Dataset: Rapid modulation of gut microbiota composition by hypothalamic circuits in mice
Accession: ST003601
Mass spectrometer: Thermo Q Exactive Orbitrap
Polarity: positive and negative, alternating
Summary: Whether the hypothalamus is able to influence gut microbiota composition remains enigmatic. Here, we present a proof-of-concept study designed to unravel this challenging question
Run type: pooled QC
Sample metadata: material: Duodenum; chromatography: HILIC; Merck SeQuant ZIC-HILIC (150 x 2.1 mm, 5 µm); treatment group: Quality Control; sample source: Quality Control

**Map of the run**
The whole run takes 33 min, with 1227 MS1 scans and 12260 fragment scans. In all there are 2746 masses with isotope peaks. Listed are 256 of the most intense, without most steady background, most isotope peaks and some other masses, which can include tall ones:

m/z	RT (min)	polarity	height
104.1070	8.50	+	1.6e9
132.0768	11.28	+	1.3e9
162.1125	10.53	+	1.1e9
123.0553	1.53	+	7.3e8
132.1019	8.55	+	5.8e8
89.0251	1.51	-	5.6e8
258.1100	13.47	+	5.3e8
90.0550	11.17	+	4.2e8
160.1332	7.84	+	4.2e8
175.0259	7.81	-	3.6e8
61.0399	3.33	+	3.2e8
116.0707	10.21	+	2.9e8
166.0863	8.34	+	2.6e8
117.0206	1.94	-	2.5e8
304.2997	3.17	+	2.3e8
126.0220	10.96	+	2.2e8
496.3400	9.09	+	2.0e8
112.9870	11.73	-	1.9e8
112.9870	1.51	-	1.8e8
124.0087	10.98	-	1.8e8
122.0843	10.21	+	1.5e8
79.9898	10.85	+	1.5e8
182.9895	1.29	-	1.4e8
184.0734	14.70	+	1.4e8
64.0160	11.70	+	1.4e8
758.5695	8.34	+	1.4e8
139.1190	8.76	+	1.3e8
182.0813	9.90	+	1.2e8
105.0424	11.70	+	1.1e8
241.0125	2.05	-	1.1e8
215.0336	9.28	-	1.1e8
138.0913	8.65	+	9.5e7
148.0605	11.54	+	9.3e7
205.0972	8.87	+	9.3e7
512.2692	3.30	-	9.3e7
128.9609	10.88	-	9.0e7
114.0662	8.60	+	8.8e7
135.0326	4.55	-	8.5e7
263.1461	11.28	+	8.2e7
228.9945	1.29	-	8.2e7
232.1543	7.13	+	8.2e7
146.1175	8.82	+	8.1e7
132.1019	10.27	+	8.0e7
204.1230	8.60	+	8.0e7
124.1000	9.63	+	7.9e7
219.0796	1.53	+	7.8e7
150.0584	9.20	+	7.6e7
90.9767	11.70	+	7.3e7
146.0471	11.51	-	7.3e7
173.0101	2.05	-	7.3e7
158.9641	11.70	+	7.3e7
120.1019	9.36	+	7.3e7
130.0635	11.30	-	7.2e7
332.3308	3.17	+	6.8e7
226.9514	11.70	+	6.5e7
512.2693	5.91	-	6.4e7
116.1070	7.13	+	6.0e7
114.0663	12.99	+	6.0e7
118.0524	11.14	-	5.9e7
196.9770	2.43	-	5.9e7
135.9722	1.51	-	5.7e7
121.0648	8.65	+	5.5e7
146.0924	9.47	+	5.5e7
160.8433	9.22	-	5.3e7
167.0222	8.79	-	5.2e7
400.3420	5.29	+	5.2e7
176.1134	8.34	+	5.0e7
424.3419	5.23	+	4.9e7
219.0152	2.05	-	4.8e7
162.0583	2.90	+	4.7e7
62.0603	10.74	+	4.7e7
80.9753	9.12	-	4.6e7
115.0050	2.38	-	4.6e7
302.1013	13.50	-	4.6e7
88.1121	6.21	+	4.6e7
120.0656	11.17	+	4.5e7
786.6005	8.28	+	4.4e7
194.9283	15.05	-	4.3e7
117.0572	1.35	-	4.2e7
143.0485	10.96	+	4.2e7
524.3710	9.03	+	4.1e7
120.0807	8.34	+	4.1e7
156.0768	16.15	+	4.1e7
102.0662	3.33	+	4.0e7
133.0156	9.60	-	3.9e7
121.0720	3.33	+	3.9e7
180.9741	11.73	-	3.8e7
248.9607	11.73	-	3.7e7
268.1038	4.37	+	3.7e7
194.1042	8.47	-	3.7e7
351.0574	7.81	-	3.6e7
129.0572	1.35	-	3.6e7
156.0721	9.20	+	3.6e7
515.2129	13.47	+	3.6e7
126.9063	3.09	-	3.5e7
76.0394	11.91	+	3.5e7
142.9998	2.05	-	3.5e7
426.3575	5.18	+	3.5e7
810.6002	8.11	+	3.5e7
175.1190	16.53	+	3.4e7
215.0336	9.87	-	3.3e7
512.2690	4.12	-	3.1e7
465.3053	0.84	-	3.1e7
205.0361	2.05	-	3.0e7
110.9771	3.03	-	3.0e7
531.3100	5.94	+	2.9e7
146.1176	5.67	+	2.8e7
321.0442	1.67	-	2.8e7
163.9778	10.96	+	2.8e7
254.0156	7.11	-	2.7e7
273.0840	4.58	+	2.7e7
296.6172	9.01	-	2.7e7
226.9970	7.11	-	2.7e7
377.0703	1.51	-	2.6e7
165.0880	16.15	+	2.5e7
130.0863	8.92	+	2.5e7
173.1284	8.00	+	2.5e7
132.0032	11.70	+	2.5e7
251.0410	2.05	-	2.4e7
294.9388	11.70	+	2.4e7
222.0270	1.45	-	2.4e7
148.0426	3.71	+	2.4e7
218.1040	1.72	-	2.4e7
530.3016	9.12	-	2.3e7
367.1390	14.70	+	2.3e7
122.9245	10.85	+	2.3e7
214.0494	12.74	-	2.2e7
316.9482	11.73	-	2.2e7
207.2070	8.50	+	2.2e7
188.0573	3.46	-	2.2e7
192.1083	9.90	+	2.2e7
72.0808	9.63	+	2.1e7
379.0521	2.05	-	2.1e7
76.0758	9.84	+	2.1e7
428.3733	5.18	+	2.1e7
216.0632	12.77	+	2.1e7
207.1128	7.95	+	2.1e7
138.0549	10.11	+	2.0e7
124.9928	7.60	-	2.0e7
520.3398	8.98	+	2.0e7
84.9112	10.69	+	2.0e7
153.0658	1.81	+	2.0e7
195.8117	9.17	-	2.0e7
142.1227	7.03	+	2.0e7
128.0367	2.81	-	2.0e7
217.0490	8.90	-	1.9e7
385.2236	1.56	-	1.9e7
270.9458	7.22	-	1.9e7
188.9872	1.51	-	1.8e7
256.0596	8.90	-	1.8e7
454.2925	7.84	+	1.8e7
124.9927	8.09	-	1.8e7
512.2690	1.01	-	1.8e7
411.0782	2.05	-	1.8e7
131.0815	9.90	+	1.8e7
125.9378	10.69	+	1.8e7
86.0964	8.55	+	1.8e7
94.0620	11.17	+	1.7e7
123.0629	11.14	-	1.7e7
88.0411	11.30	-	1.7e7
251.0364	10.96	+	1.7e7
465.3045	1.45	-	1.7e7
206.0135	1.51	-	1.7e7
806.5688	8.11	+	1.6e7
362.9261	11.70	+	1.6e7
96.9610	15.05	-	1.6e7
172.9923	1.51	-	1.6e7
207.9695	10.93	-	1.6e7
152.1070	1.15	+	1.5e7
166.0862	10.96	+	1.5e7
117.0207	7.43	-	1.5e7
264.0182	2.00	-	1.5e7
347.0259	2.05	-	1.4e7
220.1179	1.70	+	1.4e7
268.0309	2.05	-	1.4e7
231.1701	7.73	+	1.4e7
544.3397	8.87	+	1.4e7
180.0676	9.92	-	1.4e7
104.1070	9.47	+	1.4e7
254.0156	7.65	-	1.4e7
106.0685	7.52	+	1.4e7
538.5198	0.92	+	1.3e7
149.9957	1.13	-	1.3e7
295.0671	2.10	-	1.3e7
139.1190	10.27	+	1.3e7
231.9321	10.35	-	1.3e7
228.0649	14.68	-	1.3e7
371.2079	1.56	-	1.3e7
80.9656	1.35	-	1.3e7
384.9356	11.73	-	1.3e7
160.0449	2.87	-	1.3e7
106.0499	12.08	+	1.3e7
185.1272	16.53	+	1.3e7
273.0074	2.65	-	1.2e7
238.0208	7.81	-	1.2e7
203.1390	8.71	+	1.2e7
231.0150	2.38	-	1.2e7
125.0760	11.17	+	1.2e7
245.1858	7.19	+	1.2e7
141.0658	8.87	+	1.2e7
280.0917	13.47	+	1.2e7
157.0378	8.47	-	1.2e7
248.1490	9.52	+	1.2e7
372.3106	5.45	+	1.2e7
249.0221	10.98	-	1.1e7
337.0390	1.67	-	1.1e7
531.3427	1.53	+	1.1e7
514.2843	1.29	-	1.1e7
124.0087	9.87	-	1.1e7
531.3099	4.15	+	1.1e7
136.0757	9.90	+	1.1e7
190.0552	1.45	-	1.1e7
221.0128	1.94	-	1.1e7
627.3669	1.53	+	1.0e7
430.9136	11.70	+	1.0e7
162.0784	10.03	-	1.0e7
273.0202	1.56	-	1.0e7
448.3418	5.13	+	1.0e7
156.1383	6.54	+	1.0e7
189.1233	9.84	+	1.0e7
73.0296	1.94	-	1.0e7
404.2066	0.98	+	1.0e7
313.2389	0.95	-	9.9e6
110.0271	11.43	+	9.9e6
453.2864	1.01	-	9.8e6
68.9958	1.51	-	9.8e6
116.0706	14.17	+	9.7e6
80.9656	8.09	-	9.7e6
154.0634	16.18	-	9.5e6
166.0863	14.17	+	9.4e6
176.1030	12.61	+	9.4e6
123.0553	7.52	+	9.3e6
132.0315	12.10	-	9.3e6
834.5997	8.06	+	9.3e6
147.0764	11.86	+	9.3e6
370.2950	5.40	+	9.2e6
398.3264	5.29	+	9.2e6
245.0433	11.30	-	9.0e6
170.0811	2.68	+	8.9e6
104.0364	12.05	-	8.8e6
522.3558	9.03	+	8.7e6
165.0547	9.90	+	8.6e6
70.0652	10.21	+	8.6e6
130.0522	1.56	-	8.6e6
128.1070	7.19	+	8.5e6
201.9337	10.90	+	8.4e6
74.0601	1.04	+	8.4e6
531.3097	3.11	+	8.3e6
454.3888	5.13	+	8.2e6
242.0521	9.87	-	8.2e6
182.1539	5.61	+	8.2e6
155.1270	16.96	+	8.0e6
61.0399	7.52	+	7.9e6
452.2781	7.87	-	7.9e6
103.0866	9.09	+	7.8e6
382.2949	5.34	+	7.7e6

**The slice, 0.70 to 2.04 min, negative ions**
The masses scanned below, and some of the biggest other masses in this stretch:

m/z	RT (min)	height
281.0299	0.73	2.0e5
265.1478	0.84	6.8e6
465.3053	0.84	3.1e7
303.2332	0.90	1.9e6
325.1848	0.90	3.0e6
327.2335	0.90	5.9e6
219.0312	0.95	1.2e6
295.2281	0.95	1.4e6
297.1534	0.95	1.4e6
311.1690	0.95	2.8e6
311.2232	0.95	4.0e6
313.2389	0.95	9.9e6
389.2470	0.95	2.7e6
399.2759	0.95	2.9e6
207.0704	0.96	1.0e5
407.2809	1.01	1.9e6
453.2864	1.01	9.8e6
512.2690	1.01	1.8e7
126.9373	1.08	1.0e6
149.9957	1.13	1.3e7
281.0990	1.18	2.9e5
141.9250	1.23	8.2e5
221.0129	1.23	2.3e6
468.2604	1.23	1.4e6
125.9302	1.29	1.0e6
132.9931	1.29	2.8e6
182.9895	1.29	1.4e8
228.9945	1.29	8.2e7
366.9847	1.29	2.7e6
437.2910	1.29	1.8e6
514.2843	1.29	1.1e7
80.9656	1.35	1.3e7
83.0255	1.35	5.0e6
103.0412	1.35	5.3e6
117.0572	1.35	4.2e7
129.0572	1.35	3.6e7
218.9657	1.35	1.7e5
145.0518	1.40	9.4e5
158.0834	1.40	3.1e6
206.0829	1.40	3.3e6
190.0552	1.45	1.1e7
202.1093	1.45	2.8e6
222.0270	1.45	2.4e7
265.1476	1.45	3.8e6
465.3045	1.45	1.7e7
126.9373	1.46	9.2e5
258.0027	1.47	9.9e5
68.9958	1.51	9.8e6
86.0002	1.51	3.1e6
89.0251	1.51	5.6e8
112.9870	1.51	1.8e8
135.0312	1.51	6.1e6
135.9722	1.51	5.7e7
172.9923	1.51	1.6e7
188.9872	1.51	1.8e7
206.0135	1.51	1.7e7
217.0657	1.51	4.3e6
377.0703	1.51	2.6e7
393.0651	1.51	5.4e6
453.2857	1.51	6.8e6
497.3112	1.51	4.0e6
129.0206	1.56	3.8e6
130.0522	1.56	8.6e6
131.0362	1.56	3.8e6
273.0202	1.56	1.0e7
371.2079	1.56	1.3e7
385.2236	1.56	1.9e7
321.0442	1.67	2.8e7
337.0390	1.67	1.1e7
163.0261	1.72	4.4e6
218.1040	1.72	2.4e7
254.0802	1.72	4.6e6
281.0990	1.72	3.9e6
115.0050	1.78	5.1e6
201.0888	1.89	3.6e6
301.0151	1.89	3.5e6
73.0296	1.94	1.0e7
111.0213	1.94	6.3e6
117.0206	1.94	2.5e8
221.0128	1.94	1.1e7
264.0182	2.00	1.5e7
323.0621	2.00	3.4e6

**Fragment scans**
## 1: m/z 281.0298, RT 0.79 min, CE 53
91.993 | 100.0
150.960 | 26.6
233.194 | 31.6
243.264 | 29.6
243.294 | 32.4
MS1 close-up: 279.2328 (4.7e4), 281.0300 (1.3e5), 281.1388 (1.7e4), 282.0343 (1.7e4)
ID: Reads as inorganic or metal-containing ion. This scan alone may not settle the call. Confidence 0.78.

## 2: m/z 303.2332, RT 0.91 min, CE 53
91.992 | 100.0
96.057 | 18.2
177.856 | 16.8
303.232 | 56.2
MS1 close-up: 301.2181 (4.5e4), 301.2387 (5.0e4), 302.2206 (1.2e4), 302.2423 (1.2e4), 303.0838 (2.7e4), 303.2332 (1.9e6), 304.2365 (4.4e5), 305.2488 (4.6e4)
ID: Tentative composition C20H31O2-. This scan alone may not settle the call. Some main peaks are unassigned, so the spectrum may be mixed.

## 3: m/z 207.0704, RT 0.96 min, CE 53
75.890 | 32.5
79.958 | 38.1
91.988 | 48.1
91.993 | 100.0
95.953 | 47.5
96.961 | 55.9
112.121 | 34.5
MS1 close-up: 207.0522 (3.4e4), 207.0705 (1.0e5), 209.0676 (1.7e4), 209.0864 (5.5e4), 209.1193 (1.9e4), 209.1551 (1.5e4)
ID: Reads as inorganic or metal-containing ion. This scan alone may not settle the call. Confidence 0.78.

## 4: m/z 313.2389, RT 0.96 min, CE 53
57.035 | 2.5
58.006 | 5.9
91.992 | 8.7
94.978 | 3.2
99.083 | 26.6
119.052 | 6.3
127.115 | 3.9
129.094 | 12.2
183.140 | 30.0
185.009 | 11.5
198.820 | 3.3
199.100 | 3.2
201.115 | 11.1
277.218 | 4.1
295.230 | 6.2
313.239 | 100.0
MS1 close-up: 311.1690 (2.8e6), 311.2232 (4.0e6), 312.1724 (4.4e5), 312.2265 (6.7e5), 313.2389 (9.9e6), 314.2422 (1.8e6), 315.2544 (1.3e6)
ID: Ion formula C18H33O4-; adduct and structure open.

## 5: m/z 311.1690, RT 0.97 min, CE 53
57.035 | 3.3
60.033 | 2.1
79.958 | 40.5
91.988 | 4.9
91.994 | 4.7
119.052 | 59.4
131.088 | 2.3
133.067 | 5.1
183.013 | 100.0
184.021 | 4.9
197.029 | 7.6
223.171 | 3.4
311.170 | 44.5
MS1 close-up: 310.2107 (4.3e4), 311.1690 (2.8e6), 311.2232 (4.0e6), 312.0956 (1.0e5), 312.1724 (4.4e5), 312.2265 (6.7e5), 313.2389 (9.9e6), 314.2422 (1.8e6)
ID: C17H27O3S-; most likely C17H28O3S as [M-H]-. No structure assigned. Confidence 0.97. Likely class: Benzene and substituted derivatives. The spectrum may be mixed.
Candidates for C17H28O3S [M-H]-, with the chance of each: 4-undecan-3-ylbenzenesulfonic acid, CCCCCCCCC(CC)c1ccc(S(=O)(=O)O)cc1 (10%) | C11-LAS, CCCCCCC(CCCC)c1ccc(S(=O)(=O)O)cc1 (7%) | 4-undecan-6-ylbenzenesulfonic acid, CCCCCC(CCCCC)c1ccc(S(=O)(=O)O)cc1 (5%) | 4-undecan-2-ylbenzenesulfonic acid, CCCCCCCCCC(C)c1ccc(S(=O)(=O)O)cc1 (4%) | something else (74%)
Peaks: 183.013 C8H7O3S- | 197.029 C9H9O3S- | 311.170 C17H27O3S- (precursor)

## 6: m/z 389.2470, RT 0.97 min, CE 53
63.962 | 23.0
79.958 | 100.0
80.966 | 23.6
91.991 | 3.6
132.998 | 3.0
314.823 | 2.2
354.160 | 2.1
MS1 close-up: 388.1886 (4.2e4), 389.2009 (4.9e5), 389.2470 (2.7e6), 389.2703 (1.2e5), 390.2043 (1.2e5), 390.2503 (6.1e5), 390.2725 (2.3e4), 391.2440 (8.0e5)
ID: Tentative formulas, best first: C19H37N2O4S- 0.26.

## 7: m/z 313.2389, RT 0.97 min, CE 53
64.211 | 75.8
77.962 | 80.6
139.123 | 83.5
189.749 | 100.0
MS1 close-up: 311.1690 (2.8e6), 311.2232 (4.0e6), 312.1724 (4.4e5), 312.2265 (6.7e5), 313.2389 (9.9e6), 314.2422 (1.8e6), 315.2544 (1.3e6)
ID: Ion formula C18H33O4-; adduct and structure open. This scan alone may not settle the call. Some main peaks are unassigned, so the spectrum may be mixed.

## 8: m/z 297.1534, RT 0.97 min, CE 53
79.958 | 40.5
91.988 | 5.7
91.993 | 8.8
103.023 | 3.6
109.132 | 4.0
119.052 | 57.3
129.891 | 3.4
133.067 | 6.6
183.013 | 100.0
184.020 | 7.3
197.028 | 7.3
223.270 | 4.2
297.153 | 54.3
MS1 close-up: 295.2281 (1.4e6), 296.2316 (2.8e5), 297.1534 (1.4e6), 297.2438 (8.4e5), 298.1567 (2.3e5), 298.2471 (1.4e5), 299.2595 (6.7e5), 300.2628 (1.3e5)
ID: Tentatively 4-decan-3-ylbenzenesulfonic acid, CCCCCCCC(CC)c1ccc(S(=O)(=O)O)cc1 or a related isomer (C16H26O3S, [M-H]-). Confidence 0.51.
Candidates for C16H26O3S [M-H]-, with the chance of each: 4-decan-3-ylbenzenesulfonic acid, CCCCCCCC(CC)c1ccc(S(=O)(=O)O)cc1 (26%) | 4-decan-5-ylbenzenesulfonic acid, CCCCCC(CCCC)c1ccc(S(=O)(=O)O)cc1 (13%) | C10-LAS, CCCCCCC(CCC)c1ccc(S(=O)(=O)O)cc1 (10%) | 4-decan-2-ylbenzenesulfonic acid, CCCCCCCCC(C)c1ccc(S(=O)(=O)O)cc1 (9%) | something else (42%)
Peaks: 183.013 C8H7O3S- | 197.028 C9H9O3S- | 297.153 C16H25O3S- (precursor)

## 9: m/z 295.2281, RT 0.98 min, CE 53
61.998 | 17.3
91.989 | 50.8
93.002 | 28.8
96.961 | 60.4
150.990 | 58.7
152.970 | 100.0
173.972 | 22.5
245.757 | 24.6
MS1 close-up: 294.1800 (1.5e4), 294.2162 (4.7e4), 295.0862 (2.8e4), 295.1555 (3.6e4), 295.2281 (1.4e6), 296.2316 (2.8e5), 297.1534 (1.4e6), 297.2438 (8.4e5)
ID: Tentative composition C18H31O3-. This scan alone may not settle the call. Some main peaks are unassigned, so the spectrum may be mixed.

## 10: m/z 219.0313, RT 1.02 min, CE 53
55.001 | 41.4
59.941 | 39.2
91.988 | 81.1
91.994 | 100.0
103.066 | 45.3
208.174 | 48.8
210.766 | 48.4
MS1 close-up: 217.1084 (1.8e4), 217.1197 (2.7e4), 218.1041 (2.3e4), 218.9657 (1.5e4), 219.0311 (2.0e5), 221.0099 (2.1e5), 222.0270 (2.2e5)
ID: Reads as inorganic or metal-containing ion. This scan alone may not settle the call. Confidence 0.78.

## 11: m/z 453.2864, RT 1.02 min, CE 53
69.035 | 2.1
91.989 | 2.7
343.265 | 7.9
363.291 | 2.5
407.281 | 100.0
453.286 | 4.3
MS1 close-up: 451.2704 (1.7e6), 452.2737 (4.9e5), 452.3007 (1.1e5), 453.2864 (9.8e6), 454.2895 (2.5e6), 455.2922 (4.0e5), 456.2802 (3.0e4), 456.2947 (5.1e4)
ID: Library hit: cholic acid; C24H40O5; [M+HCOO]-; CC(CCC(=O)O)C1CCC2C3C(O)CC4CC(O)CCC4(C)C3CC(O)C12C.
Peaks: 69.035 C4H5O- | 343.265 C23H35O2- | 363.291 C23H39O3- (*CCC(C)C1CCC2C3C(O)CC4CC(O)CCC4(C)C3CC(O)C12C) | 407.281 C24H39O5- loss of CH2O2 | 453.286 C25H41O7- (precursor)

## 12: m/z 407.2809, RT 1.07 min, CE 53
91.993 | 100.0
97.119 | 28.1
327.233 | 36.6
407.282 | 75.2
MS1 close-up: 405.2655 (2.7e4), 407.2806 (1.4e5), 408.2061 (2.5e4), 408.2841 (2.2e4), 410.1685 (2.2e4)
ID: Appears at about the same time as scan 11, and together they fit one molecule, C24H40O5, as [M+HCOO]- there and [M-H]- here. The ion is then C24H39O5-.

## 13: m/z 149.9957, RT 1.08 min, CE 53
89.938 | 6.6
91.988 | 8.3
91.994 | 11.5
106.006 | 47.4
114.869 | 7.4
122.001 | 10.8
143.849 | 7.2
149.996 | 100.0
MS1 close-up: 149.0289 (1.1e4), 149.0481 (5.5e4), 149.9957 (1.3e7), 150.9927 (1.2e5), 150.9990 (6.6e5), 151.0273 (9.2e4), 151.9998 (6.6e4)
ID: Neutral losses: CO to 122.001, CO2 to 106.006.

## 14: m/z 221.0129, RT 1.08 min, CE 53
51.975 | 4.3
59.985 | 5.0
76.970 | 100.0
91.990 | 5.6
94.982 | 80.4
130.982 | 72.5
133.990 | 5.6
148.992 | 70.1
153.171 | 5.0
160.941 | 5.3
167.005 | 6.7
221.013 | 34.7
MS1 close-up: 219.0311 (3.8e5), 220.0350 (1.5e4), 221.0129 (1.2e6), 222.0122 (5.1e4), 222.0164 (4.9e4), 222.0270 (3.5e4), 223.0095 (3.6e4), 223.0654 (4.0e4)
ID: Reads as inorganic or metal-containing ion. Confidence 0.80.

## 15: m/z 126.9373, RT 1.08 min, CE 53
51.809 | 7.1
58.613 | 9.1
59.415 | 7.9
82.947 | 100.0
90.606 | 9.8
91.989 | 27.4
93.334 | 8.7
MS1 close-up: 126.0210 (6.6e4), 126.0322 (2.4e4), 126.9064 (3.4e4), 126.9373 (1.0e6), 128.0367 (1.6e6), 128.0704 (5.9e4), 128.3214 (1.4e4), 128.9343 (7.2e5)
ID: Reads as inorganic or metal-containing ion. This scan alone may not settle the call. Confidence 0.78.

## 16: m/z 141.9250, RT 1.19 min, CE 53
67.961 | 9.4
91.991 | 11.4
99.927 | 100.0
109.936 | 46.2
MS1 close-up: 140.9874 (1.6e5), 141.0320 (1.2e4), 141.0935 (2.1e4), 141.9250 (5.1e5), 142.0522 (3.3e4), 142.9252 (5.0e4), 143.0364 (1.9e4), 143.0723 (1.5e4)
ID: Reads as inorganic or metal-containing ion. This scan alone may not settle the call. Confidence 0.78.

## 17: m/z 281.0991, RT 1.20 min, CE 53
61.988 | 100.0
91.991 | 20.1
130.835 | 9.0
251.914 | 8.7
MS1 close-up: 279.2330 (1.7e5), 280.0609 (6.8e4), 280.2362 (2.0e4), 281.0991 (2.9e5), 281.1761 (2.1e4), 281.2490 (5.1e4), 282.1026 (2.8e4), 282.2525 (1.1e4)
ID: Tentative composition C9H17N2O8-. Confidence 0.62.

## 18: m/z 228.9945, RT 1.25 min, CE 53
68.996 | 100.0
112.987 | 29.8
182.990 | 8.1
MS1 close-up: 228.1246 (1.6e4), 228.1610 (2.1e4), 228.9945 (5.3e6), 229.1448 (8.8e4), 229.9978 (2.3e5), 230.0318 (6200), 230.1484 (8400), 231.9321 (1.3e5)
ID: Tentative composition C4H3F6O4-. Confidence 0.84.
Peaks: 68.996 CF3- | 182.990 C3HF6O2- loss of CH2O2

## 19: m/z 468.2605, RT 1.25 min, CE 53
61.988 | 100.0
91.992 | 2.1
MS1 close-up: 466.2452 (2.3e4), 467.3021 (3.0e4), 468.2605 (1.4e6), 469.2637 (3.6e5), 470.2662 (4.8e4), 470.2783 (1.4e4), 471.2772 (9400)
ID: Tentative composition C24H38NO8-. This scan alone may not settle the call. Confidence 0.86.

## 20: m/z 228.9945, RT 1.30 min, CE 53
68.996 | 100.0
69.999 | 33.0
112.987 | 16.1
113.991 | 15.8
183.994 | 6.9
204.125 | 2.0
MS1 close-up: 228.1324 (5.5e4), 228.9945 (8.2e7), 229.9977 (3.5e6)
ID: Ion formula C4H3F6O4-; adduct and structure open. This scan alone may not settle the call. Confidence 0.96.
Peaks: 68.996 CF3-

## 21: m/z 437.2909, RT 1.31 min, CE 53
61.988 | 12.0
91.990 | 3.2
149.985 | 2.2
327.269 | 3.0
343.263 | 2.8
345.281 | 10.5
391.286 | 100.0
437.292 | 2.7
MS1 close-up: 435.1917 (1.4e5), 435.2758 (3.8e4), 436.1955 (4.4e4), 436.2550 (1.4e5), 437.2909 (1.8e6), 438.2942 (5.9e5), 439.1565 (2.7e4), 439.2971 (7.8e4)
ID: Ion formula C25H41O6-; adduct and structure open. Confidence 1.00.
Peaks: 345.281 C23H37O2- loss of C2H4O4 | 391.286 C24H39O4- loss of CH2O2 | 437.292 C25H41O6- (precursor)

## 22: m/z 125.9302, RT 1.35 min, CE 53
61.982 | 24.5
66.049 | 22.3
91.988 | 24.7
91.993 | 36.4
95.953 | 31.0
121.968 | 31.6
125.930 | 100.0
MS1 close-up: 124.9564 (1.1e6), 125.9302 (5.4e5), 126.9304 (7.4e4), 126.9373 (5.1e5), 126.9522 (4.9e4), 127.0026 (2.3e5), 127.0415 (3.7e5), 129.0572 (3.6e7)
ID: Reads as inorganic or metal-containing ion. This scan alone may not settle the call. Confidence 0.76.

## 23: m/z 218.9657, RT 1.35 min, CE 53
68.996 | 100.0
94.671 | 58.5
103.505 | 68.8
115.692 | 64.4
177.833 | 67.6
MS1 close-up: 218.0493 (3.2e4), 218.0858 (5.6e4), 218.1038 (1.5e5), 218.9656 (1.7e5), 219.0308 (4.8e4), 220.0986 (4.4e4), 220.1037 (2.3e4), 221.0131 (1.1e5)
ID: Tentative composition C3H2ClF6O2-. This scan alone may not settle the call. Some main peaks are unassigned, so the spectrum may be mixed.

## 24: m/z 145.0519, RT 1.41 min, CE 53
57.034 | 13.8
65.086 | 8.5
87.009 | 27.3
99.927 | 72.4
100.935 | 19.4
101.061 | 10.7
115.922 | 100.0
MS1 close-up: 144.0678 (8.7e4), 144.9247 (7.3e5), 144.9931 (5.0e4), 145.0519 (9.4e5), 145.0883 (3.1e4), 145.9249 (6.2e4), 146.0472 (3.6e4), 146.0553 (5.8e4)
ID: Tentative composition C7H5N4-. The call may need more than this one scan. Some main peaks are unassigned, so the spectrum may be mixed.

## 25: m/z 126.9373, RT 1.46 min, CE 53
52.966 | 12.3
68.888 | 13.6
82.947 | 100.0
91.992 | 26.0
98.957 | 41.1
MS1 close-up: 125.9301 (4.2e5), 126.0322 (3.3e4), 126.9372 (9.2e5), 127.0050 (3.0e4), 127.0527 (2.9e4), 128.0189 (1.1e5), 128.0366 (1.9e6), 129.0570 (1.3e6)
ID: Reads as inorganic or metal-containing ion. Confidence 0.80.

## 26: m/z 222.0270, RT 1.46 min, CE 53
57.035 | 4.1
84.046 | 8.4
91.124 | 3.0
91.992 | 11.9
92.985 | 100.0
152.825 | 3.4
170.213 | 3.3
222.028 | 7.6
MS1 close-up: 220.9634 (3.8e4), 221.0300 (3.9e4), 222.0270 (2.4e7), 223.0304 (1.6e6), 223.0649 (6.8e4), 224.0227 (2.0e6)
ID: Reads as inorganic or metal-containing ion. This scan alone may not settle the call. Confidence 0.78.

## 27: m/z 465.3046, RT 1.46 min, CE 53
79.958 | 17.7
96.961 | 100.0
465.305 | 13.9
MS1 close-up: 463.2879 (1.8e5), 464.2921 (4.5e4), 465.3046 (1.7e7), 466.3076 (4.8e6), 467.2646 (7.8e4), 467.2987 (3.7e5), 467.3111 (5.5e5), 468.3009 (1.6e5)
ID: [M-H]- of C27H46O4S; probably cholesterol sulfate, CC(C)CCCC(C)C1CCC2C3CC=C4CC(OS(=O)(=O)O)CCC4(C)C3CCC12C or a near isomer. Confidence 0.79. Likely class: Steroids and steroid derivatives. This scan alone may not settle the call.
Candidates for C27H46O4S [M-H]-, with the chance of each: cholesterol sulfate, CC(C)CCCC(C)C1CCC2C3CC=C4CC(OS(=O)(=O)O)CCC4(C)C3CCC12C (42%) | something else (58%)
Peaks: 96.961 HO4S- | 465.305 C27H45O4S- (precursor)

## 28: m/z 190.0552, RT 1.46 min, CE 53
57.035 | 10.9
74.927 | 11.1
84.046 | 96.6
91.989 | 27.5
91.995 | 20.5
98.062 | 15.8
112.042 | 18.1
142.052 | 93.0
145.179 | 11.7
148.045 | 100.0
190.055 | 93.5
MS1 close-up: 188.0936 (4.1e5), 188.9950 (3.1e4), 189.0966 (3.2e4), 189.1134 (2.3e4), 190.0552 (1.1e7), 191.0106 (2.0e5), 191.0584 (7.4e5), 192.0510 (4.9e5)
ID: Neutral losses: C2H2O to 148.045, CH4S to 142.052. Small ions: 57.035 C3H5O-.

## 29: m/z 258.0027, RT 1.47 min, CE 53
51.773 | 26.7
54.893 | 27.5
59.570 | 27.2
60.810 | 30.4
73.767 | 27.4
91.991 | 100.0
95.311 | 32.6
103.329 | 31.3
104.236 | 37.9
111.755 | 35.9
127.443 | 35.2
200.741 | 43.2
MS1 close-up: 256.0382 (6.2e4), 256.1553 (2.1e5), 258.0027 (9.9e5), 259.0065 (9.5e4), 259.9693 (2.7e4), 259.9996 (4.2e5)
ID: Tentative composition C7H13ClNO3S2-. This ion alone may not settle the call. Some main peaks are unassigned, so the spectrum may be mixed.

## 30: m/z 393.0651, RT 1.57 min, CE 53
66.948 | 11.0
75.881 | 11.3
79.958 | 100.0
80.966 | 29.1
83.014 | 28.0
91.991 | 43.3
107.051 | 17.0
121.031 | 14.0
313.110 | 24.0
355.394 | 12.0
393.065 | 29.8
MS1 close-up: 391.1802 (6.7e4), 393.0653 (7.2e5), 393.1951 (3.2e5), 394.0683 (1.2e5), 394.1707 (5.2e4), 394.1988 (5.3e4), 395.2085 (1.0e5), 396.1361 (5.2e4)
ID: C18H17O8S-; most likely C18H18O8S as [M-H]-. No structure assigned. Confidence 0.98. Likely class: Furanoid lignans.
Peaks: 80.966 HO3S- | 83.014 C4H3O2- | 393.065 C18H17O8S- (precursor)

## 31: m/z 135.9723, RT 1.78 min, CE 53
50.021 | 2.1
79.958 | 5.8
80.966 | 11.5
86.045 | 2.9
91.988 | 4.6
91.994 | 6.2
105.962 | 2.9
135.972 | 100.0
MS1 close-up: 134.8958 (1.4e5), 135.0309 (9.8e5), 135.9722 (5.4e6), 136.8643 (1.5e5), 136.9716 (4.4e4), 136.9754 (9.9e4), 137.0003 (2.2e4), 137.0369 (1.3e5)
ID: Reads as inorganic or metal-containing ion. Confidence 0.80.

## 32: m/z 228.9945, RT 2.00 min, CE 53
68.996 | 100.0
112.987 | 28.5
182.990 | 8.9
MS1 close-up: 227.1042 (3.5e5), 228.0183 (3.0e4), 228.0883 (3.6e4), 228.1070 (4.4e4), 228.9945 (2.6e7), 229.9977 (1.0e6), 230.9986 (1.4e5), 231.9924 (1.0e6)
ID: Tentative composition C4H3F6O4-. Confidence 0.84.
Peaks: 68.996 CF3- | 182.990 C3HF6O2- loss of CH2O2

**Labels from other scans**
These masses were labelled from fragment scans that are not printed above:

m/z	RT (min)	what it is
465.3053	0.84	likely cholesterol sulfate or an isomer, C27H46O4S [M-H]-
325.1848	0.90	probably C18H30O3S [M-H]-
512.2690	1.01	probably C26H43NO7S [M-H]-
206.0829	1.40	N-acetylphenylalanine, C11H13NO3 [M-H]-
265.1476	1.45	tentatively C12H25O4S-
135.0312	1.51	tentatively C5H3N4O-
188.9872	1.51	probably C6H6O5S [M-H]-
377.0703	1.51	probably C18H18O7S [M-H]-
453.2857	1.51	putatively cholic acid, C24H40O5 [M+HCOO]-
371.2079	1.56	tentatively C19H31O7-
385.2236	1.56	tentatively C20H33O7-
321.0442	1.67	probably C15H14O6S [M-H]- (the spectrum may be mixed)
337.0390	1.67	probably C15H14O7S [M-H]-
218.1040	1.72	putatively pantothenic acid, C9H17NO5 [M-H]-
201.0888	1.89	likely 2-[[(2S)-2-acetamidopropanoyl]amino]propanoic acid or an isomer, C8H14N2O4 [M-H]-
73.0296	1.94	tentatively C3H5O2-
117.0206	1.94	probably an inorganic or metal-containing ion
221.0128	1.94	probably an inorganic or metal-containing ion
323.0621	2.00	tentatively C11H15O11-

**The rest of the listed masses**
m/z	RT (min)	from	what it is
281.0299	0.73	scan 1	probably an inorganic or metal-containing ion
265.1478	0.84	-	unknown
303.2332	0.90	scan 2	tentatively C20H31O2- (the spectrum may be mixed)
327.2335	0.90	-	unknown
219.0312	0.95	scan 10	probably an inorganic or metal-containing ion
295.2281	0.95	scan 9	tentatively C18H31O3- (the spectrum may be mixed)
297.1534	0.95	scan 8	tentatively 4-decan-3-ylbenzenesulfonic acid or an isomer, C16H26O3S [M-H]-, usually a lab contaminant
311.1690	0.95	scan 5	probably C17H28O3S [M-H]- (the spectrum may be mixed)
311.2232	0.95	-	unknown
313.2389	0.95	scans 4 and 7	probably C18H33O4-
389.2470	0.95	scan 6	unknown
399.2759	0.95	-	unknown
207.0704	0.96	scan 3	probably an inorganic or metal-containing ion
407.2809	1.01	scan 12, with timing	probably [M-H]- of the molecule that gives 453.2864 (putatively cholic acid)
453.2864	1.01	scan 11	putatively cholic acid, C24H40O5 [M+HCOO]-
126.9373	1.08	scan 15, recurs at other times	probably an inorganic or metal-containing ion (perhaps background, or a peak's tail)
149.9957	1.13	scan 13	unknown
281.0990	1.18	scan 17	tentatively C9H17N2O8-
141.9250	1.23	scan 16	probably an inorganic or metal-containing ion
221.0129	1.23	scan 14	probably an inorganic or metal-containing ion
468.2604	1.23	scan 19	tentatively C24H38NO8-
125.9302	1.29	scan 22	probably an inorganic or metal-containing ion
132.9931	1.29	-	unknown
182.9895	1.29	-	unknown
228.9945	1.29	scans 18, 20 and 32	tentatively C4H3F6O4-
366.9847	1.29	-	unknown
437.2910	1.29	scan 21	C25H41O6-
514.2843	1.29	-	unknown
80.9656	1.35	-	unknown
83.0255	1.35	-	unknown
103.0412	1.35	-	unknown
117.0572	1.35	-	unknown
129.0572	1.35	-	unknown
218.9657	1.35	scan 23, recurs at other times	tentatively C3H2ClF6O2- (the spectrum may be mixed) (perhaps background, or a peak's tail)
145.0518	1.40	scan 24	tentatively C7H5N4- (the spectrum may be mixed)
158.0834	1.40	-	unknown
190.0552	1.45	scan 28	unknown
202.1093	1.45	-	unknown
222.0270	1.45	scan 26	probably an inorganic or metal-containing ion
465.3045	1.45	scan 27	likely cholesterol sulfate or an isomer, C27H46O4S [M-H]-
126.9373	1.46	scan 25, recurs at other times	probably an inorganic or metal-containing ion (perhaps background, or a peak's tail)
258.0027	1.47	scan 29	tentatively C7H13ClNO3S2- (the spectrum may be mixed)
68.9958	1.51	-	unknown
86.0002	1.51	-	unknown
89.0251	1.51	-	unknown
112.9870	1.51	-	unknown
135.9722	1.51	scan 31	probably an inorganic or metal-containing ion
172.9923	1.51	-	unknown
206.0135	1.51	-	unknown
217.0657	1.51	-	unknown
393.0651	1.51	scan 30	probably C18H18O8S [M-H]-
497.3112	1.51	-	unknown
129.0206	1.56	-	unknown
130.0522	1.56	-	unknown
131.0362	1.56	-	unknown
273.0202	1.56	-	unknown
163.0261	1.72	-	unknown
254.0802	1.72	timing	probably [M+Cl]- of the molecule that gives 218.1040 (putatively pantothenic acid)
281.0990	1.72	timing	probably [M+NO3]- of the molecule that gives 218.1040 (putatively pantothenic acid)
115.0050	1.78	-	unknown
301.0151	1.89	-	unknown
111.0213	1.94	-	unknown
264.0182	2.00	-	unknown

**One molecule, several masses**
- At 1.01 min, 2 masses probably come from one molecule, putatively cholic acid (C24H40O5): 453.2864 [M+HCOO]- and 407.2809 [M-H]-.
- At 1.72 min, 3 masses probably come from one molecule, putatively pantothenic acid (C9H17NO5): 218.1040 [M-H]-, 254.0802 [M+Cl]- and 281.0990 [M+NO3]-.